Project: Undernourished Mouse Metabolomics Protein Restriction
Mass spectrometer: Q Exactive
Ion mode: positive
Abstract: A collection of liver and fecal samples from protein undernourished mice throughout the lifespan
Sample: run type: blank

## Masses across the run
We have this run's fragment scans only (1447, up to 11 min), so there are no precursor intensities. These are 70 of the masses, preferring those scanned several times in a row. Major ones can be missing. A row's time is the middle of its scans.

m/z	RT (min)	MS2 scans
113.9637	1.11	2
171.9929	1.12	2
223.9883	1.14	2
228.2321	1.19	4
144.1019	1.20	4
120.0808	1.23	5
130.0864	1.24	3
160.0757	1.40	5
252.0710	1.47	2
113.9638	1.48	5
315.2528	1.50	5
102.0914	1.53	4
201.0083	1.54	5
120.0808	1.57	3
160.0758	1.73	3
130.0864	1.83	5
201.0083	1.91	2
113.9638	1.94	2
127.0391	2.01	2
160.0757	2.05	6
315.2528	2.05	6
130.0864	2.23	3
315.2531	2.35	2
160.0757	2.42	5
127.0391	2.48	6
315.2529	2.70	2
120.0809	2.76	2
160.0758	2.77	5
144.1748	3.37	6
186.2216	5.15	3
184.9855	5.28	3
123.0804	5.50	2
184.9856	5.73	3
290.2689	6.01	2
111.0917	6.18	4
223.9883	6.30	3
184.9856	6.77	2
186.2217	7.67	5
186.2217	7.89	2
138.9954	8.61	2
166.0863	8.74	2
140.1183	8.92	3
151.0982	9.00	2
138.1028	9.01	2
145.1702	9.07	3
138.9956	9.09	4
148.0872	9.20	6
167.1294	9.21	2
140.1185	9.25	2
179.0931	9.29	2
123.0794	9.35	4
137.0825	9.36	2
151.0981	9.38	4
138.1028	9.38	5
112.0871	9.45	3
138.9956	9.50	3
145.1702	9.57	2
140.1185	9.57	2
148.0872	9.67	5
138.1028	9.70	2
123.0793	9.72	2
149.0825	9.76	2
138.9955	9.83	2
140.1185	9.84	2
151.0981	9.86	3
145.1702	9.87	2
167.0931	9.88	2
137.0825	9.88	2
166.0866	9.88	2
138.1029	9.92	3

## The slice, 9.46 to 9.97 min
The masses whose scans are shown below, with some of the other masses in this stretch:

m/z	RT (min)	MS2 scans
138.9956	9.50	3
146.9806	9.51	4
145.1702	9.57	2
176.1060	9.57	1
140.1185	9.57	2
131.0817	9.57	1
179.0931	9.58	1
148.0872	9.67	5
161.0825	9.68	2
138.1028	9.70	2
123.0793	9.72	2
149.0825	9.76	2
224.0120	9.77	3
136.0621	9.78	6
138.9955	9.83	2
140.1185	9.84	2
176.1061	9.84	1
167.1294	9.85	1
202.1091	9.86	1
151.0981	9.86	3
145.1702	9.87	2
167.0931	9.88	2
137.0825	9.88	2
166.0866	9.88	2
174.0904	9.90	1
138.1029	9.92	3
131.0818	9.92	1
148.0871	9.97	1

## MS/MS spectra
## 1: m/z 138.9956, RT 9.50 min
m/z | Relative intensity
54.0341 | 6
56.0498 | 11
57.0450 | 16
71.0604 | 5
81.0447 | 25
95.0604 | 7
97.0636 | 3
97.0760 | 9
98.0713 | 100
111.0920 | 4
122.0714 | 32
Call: Reads as iron adduct ion (FeC4H7N2+). A better scan would help confirm this.

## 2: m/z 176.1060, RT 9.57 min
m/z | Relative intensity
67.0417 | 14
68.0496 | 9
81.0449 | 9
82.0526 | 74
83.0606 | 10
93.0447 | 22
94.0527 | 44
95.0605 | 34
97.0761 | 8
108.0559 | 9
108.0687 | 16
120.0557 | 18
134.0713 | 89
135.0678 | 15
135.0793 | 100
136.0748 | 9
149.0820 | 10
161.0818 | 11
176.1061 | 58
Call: Best ion formula, uncertain: C11H14NO+. A better scan would help confirm this.

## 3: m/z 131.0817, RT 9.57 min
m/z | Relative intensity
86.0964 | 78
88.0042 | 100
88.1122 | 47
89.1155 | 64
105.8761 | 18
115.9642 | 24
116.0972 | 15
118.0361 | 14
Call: Best ion formula, uncertain: C5H11N2O2+. Much of the strong signal is not assigned to this ion.

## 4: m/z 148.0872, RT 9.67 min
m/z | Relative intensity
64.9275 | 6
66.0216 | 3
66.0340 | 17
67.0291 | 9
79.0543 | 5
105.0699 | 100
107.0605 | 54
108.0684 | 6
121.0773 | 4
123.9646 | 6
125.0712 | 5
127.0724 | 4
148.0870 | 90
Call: Composition C8H10N3+; not identified further.

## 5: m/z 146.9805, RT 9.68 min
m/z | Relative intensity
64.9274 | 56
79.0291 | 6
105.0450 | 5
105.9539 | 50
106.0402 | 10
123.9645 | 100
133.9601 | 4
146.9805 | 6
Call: Reads as magnesium adduct ion (MgC2H4N2O2Cl+).

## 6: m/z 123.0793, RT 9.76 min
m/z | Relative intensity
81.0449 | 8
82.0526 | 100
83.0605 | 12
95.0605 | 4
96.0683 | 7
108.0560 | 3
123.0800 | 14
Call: Fragments with one fitting formula: 83.0605 C4H7N2+, 81.0449 C4H5N2+. No confident formula. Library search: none.

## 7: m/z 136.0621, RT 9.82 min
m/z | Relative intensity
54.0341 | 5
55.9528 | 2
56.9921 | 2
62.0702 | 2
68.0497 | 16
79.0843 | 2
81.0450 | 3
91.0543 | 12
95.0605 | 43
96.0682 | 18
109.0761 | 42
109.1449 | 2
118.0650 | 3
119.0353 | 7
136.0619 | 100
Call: Composition C5H6N5+; not identified further.

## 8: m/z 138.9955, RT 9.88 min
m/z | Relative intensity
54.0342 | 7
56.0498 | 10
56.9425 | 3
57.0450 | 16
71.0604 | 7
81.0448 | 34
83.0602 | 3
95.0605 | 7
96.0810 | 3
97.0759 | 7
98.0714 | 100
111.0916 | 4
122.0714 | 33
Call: Reads as iron adduct ion (FeC4H7N2+). A better scan would help confirm this.

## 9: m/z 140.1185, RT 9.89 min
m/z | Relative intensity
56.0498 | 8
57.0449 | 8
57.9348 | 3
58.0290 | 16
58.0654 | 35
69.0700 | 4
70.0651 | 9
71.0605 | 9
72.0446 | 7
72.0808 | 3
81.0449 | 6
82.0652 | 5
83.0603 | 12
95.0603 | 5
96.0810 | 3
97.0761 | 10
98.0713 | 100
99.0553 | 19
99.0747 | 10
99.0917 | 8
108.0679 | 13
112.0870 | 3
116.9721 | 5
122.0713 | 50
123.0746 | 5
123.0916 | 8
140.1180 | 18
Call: Ion C7H14N3+, likely [M+H]+ of C7H13N3; structure open.
Assigned peaks:
m/z 140.1180 C7H14N3+ precursor
m/z 123.0916 C7H11N2+
m/z 108.0679 C6H8N2+•
m/z 99.0917 C5H11N2+
m/z 98.0713 C4H8N3+
m/z 97.0761 C5H9N2+
m/z 95.0603 C5H7N2+
m/z 83.0603 C4H7N2+
m/z 82.0652 C5H8N+
m/z 81.0449 C4H5N2+
m/z 71.0605 C3H7N2+
m/z 70.0651 C4H8N+
m/z 58.0654 C3H8N+
m/z 57.0449 C2H5N2+
m/z 56.0498 C3H6N+

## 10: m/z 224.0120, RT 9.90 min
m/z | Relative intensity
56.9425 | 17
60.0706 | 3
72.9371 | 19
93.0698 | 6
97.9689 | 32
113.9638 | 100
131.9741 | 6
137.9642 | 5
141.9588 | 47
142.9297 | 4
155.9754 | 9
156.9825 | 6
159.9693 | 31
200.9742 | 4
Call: Likely inorganic or metal-containing ion.

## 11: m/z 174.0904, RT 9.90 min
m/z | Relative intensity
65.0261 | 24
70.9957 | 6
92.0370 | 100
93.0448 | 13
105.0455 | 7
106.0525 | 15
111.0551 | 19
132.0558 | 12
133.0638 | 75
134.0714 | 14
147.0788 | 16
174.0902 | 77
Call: Mass differences fit HCN to 147.0788. No confident formula. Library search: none.

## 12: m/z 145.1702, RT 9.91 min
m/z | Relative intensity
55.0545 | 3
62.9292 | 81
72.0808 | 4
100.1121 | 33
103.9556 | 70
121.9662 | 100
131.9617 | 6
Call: Ion C8H21N2+, likely [M+H]+ of C8H20N2; structure open. Much of the strong signal is not assigned to this ion.

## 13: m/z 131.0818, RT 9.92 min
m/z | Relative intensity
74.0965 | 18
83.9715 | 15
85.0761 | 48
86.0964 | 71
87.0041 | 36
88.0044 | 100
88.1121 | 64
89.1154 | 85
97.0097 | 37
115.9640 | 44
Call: Composition C5H11N2O2+; not identified further. A better scan would help confirm this. Much of the strong signal is not assigned to this ion.

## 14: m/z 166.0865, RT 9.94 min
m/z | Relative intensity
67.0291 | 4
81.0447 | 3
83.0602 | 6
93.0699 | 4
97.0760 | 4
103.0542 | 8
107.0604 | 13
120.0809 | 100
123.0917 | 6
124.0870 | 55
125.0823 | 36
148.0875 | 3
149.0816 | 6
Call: [M+H]+ of C9H11NO2, probably Phenylalanine, NC(Cc1ccccc1)C(=O)O.

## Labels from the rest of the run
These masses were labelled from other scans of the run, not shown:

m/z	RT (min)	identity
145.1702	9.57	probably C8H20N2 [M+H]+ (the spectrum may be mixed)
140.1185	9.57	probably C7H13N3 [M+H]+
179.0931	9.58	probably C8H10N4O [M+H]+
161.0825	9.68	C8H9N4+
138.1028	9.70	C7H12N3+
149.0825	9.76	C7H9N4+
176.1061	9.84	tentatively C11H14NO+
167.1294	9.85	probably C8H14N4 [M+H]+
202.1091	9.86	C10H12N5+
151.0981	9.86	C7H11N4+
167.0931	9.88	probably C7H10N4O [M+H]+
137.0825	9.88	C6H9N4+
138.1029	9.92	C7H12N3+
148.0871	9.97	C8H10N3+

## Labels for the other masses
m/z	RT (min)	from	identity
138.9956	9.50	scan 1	probably an iron adduct ion
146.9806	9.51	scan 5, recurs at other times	probably a magnesium adduct ion (perhaps background, or a peak's tail)
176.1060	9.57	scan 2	tentatively C11H14NO+
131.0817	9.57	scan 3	tentatively C5H11N2O2+ (the spectrum may be mixed)
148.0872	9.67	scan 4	probably C8H10N3+
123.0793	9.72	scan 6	unknown
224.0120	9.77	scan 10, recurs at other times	probably an inorganic or metal-containing ion (perhaps background, or a peak's tail)
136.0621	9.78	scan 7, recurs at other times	probably C5H6N5+ (perhaps background, or a peak's tail)
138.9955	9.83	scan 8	probably an iron adduct ion
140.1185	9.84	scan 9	probably C7H13N3 [M+H]+
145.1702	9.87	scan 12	probably C8H20N2 [M+H]+ (the spectrum may be mixed)
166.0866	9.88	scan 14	likely Phenylalanine, C9H11NO2 [M+H]+
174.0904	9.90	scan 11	unknown
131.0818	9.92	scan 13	probably C5H11N2O2+ (the spectrum may be mixed)